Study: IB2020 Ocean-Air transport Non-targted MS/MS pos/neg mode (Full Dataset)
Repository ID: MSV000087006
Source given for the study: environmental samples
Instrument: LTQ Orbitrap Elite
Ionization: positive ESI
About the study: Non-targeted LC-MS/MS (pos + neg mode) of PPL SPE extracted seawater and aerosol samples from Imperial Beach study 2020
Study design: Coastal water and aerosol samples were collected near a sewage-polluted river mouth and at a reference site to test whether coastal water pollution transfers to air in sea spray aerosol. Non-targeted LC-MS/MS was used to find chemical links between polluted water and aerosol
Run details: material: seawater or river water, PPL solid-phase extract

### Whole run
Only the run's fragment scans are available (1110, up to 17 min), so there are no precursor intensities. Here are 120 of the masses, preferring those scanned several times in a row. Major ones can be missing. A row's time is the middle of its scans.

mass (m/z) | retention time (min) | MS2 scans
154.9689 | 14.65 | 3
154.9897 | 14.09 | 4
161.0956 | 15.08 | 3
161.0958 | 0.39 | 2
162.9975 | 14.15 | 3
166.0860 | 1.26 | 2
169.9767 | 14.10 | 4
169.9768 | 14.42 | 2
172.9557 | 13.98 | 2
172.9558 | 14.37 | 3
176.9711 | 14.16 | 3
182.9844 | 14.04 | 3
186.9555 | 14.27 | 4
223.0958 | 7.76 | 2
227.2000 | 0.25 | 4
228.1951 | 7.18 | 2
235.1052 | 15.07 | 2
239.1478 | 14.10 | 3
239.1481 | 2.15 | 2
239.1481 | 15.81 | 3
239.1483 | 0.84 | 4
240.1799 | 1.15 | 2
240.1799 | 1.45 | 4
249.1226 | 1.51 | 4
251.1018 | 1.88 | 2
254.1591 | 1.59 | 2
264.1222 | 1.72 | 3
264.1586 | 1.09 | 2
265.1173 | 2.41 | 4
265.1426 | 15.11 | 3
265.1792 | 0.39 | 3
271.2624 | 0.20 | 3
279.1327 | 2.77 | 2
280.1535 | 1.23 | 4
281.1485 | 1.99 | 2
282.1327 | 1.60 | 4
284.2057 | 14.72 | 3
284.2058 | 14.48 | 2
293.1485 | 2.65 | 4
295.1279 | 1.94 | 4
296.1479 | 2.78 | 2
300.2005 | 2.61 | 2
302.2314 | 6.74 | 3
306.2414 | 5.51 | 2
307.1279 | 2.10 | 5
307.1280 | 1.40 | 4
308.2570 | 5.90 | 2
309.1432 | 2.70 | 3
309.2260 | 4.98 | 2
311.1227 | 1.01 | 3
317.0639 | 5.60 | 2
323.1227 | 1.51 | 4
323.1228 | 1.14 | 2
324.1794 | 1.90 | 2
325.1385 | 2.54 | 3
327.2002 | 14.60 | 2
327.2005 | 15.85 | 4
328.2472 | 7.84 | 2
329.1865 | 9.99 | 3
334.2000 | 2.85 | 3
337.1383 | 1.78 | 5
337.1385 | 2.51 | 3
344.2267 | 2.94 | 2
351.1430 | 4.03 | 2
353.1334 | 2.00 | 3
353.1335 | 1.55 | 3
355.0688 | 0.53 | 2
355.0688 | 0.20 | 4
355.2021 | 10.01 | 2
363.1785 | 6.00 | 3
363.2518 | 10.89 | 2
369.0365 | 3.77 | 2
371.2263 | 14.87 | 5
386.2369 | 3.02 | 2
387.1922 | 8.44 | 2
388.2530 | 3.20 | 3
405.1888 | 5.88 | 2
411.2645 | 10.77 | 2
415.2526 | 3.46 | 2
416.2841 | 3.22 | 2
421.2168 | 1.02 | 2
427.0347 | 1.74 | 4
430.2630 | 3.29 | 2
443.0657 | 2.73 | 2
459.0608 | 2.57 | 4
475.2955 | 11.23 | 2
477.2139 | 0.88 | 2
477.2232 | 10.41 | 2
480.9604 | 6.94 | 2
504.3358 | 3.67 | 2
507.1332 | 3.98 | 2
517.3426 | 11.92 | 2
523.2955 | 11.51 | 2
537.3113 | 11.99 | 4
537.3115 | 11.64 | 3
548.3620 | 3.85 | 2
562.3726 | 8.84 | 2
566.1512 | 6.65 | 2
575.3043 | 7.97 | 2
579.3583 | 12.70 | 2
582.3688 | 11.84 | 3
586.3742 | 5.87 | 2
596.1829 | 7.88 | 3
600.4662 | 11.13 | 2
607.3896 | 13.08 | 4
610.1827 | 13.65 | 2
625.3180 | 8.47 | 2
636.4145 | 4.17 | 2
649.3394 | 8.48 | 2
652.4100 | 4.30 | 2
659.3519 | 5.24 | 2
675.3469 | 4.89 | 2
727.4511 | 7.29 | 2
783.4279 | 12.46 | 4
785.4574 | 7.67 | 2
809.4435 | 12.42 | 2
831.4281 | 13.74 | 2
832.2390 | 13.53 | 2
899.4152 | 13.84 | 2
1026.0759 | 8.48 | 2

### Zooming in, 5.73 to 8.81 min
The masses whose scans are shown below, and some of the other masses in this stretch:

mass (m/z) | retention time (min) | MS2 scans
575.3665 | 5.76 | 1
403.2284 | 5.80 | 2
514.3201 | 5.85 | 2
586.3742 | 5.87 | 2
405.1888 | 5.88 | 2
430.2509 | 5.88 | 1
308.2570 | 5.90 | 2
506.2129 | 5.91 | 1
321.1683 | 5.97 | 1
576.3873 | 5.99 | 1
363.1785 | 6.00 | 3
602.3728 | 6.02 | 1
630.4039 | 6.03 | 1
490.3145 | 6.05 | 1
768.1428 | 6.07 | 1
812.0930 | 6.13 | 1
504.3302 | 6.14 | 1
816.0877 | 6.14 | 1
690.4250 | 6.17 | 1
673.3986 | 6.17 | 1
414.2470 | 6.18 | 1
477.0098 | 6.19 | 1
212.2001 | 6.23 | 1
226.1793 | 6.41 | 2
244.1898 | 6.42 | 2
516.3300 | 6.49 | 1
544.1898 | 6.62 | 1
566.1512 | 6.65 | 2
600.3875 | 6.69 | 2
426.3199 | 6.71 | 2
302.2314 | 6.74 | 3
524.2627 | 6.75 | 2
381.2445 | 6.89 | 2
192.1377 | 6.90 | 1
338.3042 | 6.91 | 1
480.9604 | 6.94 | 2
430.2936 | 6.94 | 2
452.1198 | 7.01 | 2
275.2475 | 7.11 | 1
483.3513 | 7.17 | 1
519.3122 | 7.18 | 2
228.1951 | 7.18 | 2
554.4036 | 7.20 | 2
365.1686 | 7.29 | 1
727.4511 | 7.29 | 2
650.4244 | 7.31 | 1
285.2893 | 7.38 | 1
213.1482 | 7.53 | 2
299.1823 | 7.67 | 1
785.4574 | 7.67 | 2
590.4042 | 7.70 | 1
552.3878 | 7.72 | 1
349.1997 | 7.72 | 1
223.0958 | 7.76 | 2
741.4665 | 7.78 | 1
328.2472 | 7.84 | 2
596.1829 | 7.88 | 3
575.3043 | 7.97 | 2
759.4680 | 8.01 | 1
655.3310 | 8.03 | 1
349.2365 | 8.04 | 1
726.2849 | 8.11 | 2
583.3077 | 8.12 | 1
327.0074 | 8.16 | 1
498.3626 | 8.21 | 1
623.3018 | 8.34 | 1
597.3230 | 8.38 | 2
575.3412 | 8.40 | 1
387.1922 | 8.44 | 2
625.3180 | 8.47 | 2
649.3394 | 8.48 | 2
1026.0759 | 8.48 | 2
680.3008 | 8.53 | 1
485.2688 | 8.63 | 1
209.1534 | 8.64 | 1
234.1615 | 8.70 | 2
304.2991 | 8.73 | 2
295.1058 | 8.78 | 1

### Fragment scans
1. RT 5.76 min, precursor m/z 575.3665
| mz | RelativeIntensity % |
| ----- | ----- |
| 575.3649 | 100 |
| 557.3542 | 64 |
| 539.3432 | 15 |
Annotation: Losses from the precursor: H2O to 557.3542, 2 H2O to 539.3432. No formula scored well. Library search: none.

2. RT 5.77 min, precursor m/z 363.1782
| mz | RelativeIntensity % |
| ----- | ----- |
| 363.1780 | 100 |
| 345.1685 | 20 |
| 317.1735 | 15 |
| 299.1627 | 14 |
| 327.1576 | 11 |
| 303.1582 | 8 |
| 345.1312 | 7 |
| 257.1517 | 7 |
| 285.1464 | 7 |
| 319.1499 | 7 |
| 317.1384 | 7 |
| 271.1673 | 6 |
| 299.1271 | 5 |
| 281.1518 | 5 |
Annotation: Ion C20H27O6+, likely [M+H]+ of C20H26O6; structure open. Estimated probability 0.95.
Peak formulas, by exact mass:
m/z 257.1517 C17H21O2+
m/z 271.1673 C18H23O2+
m/z 281.1518 C19H21O2+
m/z 285.1464 C18H21O3+
m/z 299.1627 C19H23O3+
m/z 327.1576 C20H23O4+
m/z 363.1780 C20H27O6+ (precursor)

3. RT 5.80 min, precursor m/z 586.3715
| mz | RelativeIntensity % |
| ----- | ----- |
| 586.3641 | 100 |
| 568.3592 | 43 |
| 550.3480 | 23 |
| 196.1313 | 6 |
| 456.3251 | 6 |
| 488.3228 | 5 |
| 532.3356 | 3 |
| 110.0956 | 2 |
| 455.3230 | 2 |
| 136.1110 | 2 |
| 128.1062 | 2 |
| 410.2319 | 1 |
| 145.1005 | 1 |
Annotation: Losses from the precursor: H2O to 568.3592, 2 H2O to 550.3480. No formula scored well. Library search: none.

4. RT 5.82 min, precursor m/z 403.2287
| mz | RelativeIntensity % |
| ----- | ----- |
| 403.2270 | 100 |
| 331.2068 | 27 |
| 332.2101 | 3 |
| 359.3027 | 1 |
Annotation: Tentative composition C18H36NaO8+. Estimated probability 0.83.
Peak formulas, by exact mass:
m/z 331.2068 C15H32NaO6+
m/z 403.2270 C18H36NaO8+ (precursor)

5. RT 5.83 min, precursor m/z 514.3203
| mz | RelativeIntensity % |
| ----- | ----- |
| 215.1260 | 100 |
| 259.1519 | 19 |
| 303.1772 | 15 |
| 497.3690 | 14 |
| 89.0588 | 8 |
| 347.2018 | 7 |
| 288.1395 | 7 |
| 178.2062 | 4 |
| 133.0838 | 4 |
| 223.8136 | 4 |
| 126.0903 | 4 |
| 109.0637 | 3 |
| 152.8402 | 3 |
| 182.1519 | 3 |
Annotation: Ion C23H48NO11+, likely [M+NH4]+ of C23H44O11; structure open. This scan alone may not settle the call. Estimated probability 0.72.
Peak formulas, by exact mass:
m/z 89.0588 C4H9O2+
m/z 215.1260 C11H19O4+
m/z 259.1519 C13H23O5+

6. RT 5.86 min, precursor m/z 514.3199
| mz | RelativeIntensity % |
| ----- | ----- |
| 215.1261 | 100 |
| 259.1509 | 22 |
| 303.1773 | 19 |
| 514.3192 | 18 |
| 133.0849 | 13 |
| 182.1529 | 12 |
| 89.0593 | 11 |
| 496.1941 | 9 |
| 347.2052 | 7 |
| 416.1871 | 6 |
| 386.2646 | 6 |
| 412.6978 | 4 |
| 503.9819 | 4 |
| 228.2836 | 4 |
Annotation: Ion C23H48NO11+, likely [M+NH4]+ of C23H44O11; structure open. Estimated probability 0.84.
Possible structures for C23H44O11 [M+NH4]+ (probability):
O=C(O)CCCCCCCC(=O)OCCOCCOCCOCCOCCOCCOCCO (in silico) (0.15)
O=C(CCCCCCCC(=O)OCCOCCOCCOCCO)OCCOCCOCCO (in silico) (0.07)
other (0.78)
Peak formulas, by exact mass:
m/z 89.0593 C4H9O2+
m/z 133.0849 C6H13O3+
m/z 182.1529 C11H20NO+
m/z 215.1261 C11H19O4+
m/z 514.3192 C23H48NO11+ (precursor)

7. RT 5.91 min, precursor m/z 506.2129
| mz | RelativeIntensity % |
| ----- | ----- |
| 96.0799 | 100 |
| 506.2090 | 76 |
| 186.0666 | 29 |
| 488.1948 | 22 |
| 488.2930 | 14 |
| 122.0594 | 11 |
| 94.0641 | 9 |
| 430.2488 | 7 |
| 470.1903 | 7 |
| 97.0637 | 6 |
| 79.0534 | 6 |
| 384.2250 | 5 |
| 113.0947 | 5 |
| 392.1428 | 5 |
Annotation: Small ions: 122.0594 C7H8NO+, 97.0637 C6H9O+, 96.0799 C6H10N+, 94.0641 C6H8N+, 79.0534 C6H7+. Candidate ion formulas, none certain: C22H37NO10P+, score 0.25; C27H33NNaO7+, score 0.16. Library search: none.

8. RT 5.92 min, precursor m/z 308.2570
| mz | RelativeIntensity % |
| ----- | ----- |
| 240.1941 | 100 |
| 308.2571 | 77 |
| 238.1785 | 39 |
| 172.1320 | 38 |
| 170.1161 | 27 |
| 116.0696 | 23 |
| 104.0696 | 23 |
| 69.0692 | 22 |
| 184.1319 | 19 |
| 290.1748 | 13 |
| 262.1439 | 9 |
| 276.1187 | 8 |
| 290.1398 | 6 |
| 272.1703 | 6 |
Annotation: Tentative composition C19H34NO2+. Estimated probability 0.85.
Peak formulas, by exact mass:
m/z 69.0692 C5H9+
m/z 104.0696 C4H10NO2+
m/z 116.0696 C5H10NO2+
m/z 170.1161 C9H16NO2+
m/z 172.1320 C9H18NO2+
m/z 184.1319 C10H18NO2+
m/z 238.1785 C14H24NO2+
m/z 240.1941 C14H26NO2+
m/z 308.2571 C19H34NO2+ (precursor)

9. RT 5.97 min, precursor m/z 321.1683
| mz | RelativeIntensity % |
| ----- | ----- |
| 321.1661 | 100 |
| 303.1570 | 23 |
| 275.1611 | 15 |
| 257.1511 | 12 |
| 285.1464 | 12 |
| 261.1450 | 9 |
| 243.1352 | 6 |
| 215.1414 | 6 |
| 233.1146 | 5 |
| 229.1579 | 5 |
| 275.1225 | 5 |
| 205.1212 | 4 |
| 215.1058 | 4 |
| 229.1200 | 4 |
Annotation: Ion C18H25O5+, likely [M+H]+ of C18H24O5; structure open. Estimated probability 0.88.
Peak formulas, by exact mass:
m/z 205.1212 C13H17O2+
m/z 215.1058 C14H15O2+
m/z 215.1414 C15H19O+
m/z 229.1200 C15H17O2+
m/z 229.1579 C16H21O+
m/z 233.1146 C14H17O3+
m/z 243.1352 C16H19O2+
m/z 257.1511 C17H21O2+
m/z 285.1464 C18H21O3+
m/z 303.1570 C18H23O4+
m/z 321.1661 C18H25O5+ (precursor)

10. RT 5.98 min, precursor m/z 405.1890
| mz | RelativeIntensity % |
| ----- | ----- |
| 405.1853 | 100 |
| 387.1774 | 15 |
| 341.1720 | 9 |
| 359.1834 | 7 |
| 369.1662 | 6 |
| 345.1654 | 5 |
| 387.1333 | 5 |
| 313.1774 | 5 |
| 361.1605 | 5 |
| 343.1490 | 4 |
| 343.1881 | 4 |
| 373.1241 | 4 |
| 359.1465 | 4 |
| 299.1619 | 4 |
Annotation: Losses from the precursor: H2O to 387.1774, 2 H2O to 369.1662, CH2O2 to 359.1834, CH2O2 + H2O to 341.1720. Candidate ion formulas, none certain: C22H29O7+, score 0.87. The first would be C22H28O7 as [M+H]+. Under C22H29O7+: peaks explained: 387.1774 C22H27O6+, 369.1662 C22H25O5+, 359.1834 C21H27O5+, 359.1465 C20H23O6+, 343.1881 C21H27O4+, 341.1720 C21H25O4+, 313.1774 C20H25O3+, 299.1619 C19H23O3+. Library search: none.

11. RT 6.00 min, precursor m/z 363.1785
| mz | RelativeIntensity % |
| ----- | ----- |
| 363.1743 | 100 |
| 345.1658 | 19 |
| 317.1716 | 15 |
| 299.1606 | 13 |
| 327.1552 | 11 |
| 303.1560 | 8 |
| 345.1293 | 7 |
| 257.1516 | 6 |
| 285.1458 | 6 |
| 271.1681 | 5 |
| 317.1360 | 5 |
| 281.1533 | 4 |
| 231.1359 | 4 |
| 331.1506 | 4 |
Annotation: Losses from the precursor: H2O to 345.1658, 2 H2O to 327.1552, CH2O2 to 317.1716, CH2O2 + H2O to 299.1606. No formula scored well. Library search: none.

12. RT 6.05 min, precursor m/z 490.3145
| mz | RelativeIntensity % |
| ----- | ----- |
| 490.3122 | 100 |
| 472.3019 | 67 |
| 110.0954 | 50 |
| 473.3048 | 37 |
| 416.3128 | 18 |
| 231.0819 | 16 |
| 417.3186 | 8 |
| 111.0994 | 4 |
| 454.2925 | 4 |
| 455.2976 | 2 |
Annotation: Tentative composition C28H44NO6+. Estimated probability 0.62.
Possible structures for C28H43NO6 [M+H]+ (probability):
Borrelidin, CC1CC(C)CC(C)C(O)C(C#N)=CC=CCC(C2CCCC2C(=O)O)OC(=O)CC(O)C(C)C1 (0.18)
other (0.82)
Peak formulas, by exact mass:
m/z 110.0954 C7H12N+
m/z 416.3128 C26H42NO3+
m/z 454.2925 C28H40NO4+
m/z 472.3019 C28H42NO5+
m/z 490.3122 C28H44NO6+ (precursor)

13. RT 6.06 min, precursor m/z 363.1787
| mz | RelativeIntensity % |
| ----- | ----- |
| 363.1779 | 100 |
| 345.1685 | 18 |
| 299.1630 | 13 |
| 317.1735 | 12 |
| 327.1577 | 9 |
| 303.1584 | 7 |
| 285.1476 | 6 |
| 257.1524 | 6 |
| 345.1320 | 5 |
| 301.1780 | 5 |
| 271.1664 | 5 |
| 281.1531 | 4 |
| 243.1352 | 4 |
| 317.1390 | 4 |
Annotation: Ion C20H27O6+, likely [M+H]+ of C20H26O6; structure open.

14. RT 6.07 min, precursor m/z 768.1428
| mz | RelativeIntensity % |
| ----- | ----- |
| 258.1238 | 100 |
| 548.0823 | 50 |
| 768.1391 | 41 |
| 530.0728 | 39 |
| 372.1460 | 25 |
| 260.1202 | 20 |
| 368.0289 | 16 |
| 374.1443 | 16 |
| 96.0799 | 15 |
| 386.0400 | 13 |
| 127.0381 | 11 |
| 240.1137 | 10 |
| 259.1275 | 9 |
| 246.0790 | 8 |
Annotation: Small ions: 127.0381 C6H7O3+, 96.0799 C6H10N+. No formula scored well. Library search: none.

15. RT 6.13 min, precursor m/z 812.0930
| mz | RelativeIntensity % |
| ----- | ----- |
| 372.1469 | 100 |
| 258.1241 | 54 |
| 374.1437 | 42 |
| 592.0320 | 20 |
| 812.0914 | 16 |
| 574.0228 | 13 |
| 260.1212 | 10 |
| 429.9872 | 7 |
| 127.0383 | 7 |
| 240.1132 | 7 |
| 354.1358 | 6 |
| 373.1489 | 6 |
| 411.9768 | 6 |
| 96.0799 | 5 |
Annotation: Small ions: 127.0383 C6H7O3+, 96.0799 C6H10N+. No formula scored well. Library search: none.

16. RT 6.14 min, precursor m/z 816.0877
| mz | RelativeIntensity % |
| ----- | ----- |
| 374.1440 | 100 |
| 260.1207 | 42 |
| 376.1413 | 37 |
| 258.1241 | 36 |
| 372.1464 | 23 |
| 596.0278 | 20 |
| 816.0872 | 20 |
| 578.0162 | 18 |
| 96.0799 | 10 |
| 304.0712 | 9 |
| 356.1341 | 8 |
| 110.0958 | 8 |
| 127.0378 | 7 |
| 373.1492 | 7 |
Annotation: Small ions: 127.0378 C6H7O3+, 110.0958 C7H12N+, 96.0799 C6H10N+. No formula scored well. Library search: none.

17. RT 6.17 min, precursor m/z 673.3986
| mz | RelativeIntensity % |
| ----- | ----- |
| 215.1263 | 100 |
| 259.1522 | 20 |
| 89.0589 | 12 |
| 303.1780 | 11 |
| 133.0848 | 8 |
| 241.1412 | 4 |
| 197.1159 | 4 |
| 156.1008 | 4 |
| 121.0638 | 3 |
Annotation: Ion formula C31H61O15+; adduct and structure open. Estimated probability 0.97.
Peak formulas, by exact mass:
m/z 89.0589 C4H9O2+
m/z 133.0848 C6H13O3+
m/z 197.1159 C11H17O3+
m/z 215.1263 C11H19O4+
m/z 241.1412 C13H21O4+
m/z 259.1522 C13H23O5+
m/z 303.1780 C15H27O6+

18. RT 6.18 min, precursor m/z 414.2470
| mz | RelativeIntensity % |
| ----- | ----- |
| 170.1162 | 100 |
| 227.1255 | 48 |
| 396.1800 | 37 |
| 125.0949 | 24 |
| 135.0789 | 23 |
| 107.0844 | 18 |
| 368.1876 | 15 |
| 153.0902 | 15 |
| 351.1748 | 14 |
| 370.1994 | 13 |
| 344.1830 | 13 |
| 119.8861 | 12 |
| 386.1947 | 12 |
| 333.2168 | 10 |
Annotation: Tentative composition C21H36NO7+. This scan alone may not settle the call. Estimated probability 0.72.
Peak formulas, by exact mass:
m/z 107.0844 C8H11+
m/z 125.0949 C8H13O+
m/z 135.0789 C9H11O+
m/z 153.0902 C9H13O2+
m/z 170.1162 C9H16NO2+
m/z 227.1255 C12H19O4+
m/z 344.1830 C20H26NO4+

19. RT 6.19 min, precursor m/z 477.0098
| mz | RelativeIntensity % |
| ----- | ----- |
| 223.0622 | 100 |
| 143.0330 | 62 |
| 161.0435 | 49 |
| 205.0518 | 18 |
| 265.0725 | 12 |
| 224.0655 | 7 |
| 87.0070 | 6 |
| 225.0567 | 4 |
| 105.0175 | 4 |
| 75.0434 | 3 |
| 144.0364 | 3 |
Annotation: Small ions: 161.0435 C6H9O5+, 143.0330 C6H7O4+, 87.0070 C3H3O3+. No formula scored well. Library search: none.

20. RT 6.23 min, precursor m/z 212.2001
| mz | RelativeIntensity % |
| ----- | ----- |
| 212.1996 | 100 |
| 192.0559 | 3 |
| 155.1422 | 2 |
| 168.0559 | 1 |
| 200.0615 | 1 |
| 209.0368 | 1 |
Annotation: Tentative composition C13H26NO+. May be an in-source fragment.

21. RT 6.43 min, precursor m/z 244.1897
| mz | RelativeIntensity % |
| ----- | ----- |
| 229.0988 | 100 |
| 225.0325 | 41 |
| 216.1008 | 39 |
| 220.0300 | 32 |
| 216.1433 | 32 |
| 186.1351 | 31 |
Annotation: Tentative composition C13H26NO3+. This scan alone may not settle the call.

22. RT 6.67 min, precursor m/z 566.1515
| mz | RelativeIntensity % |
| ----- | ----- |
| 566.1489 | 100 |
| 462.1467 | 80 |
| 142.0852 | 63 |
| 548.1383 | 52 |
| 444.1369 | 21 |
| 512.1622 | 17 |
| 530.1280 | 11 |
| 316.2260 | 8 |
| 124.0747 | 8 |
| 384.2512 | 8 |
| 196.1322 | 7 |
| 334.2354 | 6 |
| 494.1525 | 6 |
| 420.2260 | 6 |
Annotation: Losses from the precursor: H2O to 548.1383, 2 H2O to 530.1280. Small ions: 142.0852 C7H12NO2+, 124.0747 C7H10NO+. No formula scored well. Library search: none.

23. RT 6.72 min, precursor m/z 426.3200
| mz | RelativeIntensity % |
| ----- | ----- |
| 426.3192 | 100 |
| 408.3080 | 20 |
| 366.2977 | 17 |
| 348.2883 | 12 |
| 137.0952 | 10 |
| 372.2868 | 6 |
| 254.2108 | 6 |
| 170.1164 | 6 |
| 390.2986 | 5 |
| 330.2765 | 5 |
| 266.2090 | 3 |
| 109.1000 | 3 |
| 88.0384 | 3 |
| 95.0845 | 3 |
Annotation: Ion C24H44NO5+, likely [M+H]+ of C24H43NO5; structure open. Estimated probability 0.74.
Peak formulas, by exact mass:
m/z 88.0384 C3H6NO2+
m/z 95.0845 C7H11+
m/z 109.1000 C8H13+
m/z 137.0952 C9H13O+
m/z 170.1164 C9H16NO2+
m/z 266.2090 C16H28NO2+
m/z 330.2765 C22H36NO+
m/z 366.2977 C22H40NO3+
m/z 372.2868 C24H38NO2+
m/z 408.3080 C24H42NO4+
m/z 426.3192 C24H44NO5+ (precursor)

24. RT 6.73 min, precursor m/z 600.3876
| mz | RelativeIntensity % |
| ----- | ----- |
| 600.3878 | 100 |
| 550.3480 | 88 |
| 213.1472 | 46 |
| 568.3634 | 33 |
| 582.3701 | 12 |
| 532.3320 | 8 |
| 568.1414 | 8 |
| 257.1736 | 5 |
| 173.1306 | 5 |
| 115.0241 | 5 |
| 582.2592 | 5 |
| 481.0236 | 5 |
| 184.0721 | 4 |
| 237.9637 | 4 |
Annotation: Tentative composition C35H54NO7+. This scan alone may not settle the call. Estimated probability 0.76.
Peak formulas, by exact mass:
m/z 173.1306 C13H17+
m/z 213.1472 C12H21O3+
m/z 257.1736 C14H25O4+
m/z 550.3480 C34H48NO5+
m/z 600.3878 C35H54NO7+ (precursor)

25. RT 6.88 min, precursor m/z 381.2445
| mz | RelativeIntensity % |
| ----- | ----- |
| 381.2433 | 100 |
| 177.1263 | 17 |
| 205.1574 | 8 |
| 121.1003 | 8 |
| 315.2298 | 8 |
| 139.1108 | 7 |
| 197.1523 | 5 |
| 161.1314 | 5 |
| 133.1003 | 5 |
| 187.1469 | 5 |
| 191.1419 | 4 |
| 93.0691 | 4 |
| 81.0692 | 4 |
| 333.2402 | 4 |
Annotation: Losses from the precursor: CH4S to 333.2402. Candidate ion formulas, none certain: C22H37O3S+, score 0.75. Under C22H37O3S+: assigned ions: 333.2402 C21H33O3+, 315.2298 C21H31O2+, 205.1574 C14H21O+, 197.1523 C12H21O2+, 191.1419 C13H19O+, 187.1469 C14H19+, 177.1263 C12H17O+, 161.1314 C12H17+, 139.1108 C9H15O+, 133.1003 C10H13+, 121.1003 C9H13+, 93.0691 C7H9+, 81.0692 C6H9+. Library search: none.

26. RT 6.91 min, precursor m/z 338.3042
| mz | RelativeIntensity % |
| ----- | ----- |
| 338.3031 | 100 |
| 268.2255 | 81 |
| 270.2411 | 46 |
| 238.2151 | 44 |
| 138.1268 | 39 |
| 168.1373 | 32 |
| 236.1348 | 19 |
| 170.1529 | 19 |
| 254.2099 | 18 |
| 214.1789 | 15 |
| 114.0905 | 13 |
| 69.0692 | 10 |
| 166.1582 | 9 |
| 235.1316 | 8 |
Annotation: Ion formula C21H40NO2+; adduct and structure open. Estimated probability 0.92.
Peak formulas, by exact mass:
m/z 69.0692 C5H9+
m/z 114.0905 C6H12NO+
m/z 138.1268 C9H16N+
m/z 166.1582 C11H20N+
m/z 168.1373 C10H18NO+
m/z 170.1529 C10H20NO+
m/z 214.1789 C12H24NO2+
m/z 238.2151 C15H28NO+
m/z 254.2099 C15H28NO2+
m/z 268.2255 C16H30NO2+
m/z 270.2411 C16H32NO2+
m/z 338.3031 C21H40NO2+ (precursor)

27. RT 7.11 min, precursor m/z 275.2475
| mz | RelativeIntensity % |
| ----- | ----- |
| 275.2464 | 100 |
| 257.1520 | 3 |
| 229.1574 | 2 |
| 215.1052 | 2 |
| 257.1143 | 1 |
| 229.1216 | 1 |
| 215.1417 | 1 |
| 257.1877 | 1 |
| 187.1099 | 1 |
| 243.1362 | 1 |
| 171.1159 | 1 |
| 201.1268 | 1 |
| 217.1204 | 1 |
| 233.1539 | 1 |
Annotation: No formula scored well. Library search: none.

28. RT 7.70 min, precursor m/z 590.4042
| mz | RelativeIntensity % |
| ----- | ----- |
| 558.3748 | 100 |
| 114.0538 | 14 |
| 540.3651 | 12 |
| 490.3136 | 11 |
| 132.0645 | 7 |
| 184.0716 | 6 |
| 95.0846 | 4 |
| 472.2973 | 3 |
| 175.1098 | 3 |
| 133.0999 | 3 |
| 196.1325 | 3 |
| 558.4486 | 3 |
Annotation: Ion C34H56NO7+, likely [M+H]+ of C34H55NO7; structure open. Estimated probability 0.74.
Peak formulas, by exact mass:
m/z 114.0538 C5H8NO2+
m/z 132.0645 C5H10NO3+
m/z 490.3136 C28H44NO6+
m/z 540.3651 C33H50NO5+
m/z 558.3748 C33H52NO6+

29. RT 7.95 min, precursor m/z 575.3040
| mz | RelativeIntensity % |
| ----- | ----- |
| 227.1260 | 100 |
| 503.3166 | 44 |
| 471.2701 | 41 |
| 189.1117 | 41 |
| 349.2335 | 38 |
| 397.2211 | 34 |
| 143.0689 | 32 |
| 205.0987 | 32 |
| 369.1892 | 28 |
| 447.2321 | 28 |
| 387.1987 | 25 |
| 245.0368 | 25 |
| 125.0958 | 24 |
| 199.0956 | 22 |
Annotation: Tentative composition C28H47O12+. Estimated probability 0.60.
Peak formulas, by exact mass:
m/z 125.0958 C8H13O+
m/z 143.0689 C7H11O3+
m/z 189.1117 C9H17O4+
m/z 199.0956 C10H15O4+
m/z 205.0987 C16H13+
m/z 227.1260 C12H19O4+
m/z 387.1987 C19H31O8+
m/z 503.3166 C26H47O9+

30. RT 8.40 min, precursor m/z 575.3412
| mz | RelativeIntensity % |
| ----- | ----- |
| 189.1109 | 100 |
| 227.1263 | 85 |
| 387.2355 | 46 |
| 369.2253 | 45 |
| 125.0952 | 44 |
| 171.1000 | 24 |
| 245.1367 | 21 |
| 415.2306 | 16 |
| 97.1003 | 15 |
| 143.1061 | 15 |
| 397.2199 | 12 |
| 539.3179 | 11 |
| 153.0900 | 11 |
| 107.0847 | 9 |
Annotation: Ion C29H51O11+, likely [M+H]+ of C29H50O11; structure open. Estimated probability 0.95.
Peak formulas, by exact mass:
m/z 97.1003 C7H13+
m/z 107.0847 C8H11+
m/z 125.0952 C8H13O+
m/z 143.1061 C8H15O2+
m/z 153.0900 C9H13O2+
m/z 171.1000 C9H15O3+
m/z 189.1109 C9H17O4+
m/z 227.1263 C12H19O4+
m/z 245.1367 C12H21O5+
m/z 369.2253 C20H33O6+
m/z 387.2355 C20H35O7+
m/z 397.2199 C21H33O7+
m/z 415.2306 C21H35O8+
m/z 539.3179 C29H47O9+

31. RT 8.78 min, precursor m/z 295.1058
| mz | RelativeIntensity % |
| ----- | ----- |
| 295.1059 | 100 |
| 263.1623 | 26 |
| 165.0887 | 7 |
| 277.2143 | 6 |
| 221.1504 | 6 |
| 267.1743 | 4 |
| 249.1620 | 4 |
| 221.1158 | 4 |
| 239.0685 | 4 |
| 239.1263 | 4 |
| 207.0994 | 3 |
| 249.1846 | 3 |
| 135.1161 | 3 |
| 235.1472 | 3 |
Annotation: No formula scored well. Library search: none.

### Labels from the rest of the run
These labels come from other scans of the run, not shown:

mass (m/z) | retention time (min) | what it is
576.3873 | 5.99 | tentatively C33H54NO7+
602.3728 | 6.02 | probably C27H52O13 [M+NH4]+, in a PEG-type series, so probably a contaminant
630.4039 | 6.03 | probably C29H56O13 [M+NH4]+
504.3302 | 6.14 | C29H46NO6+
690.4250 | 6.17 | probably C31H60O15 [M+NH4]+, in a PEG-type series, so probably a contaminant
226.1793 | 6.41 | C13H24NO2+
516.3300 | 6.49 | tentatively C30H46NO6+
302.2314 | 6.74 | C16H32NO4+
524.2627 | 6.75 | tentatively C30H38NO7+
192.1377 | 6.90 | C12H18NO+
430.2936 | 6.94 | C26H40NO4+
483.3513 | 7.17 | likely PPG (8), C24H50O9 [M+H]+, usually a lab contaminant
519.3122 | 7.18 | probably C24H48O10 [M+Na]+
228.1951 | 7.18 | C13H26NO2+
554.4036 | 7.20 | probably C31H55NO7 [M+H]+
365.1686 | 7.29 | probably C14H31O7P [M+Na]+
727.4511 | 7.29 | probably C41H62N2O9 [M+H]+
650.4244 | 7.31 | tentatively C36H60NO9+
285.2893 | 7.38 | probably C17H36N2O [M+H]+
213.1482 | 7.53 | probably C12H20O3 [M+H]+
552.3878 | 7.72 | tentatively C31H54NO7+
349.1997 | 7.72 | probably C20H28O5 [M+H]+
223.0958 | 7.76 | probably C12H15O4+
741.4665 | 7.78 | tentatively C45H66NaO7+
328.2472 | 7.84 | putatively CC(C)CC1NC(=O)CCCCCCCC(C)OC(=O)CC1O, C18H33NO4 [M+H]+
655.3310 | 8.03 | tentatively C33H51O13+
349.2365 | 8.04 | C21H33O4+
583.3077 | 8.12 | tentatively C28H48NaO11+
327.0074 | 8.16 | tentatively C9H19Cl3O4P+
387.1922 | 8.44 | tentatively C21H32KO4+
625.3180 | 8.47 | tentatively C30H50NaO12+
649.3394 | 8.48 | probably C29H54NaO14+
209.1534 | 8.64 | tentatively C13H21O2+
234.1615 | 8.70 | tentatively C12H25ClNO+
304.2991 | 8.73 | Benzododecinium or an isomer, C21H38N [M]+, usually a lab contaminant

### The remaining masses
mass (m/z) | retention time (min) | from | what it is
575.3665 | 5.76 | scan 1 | unknown
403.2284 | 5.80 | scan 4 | tentatively C18H36NaO8+
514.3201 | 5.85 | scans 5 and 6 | probably C23H44O11 [M+NH4]+, in a PEG-type series, so probably a contaminant
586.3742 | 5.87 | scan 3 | unknown
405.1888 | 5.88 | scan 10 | unknown
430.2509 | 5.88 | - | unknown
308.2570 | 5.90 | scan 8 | tentatively C19H34NO2+
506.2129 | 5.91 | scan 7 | unknown
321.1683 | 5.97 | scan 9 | probably C18H24O5 [M+H]+
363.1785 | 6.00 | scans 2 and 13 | probably C20H26O6 [M+H]+
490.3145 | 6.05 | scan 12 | tentatively C28H44NO6+
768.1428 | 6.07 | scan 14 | unknown
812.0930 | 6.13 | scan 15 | unknown
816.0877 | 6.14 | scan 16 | unknown
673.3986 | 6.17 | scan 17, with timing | probably [M+H]+ of the molecule that gives 690.4250 (C31H60O15), in a PEG-type series, so probably a contaminant
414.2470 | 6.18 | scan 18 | tentatively C21H36NO7+
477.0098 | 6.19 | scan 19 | unknown
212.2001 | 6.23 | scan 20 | tentatively C13H26NO+
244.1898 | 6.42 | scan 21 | tentatively C13H26NO3+
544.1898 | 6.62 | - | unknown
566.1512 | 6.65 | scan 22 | unknown
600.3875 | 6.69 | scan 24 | tentatively C35H54NO7+
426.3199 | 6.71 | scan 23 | probably C24H43NO5 [M+H]+
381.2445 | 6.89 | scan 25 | unknown
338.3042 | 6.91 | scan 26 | C21H40NO2+
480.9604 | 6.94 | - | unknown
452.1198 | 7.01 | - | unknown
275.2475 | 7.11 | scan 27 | unknown
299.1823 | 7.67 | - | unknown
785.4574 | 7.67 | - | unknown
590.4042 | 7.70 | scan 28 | probably C34H55NO7 [M+H]+
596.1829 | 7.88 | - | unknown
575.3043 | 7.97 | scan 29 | tentatively C28H47O12+
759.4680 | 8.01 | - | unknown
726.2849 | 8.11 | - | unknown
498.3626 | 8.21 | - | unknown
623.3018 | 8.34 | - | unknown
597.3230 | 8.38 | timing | probably [M+Na]+ of the molecule that gives 575.3412 (C29H50O11)
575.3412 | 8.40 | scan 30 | probably C29H50O11 [M+H]+
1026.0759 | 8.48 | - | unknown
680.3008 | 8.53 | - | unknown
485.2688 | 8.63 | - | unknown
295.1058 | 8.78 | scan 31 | unknown

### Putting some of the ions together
- At 6.17 min, 2 masses probably come from one molecule, C31H60O15, in a PEG-type series, so probably a contaminant: 690.4250 [M+NH4]+ and 673.3986 [M+H]+.
- At 8.40 min, 2 masses probably come from one molecule, C29H50O11: 575.3412 [M+H]+ and 597.3230 [M+Na]+.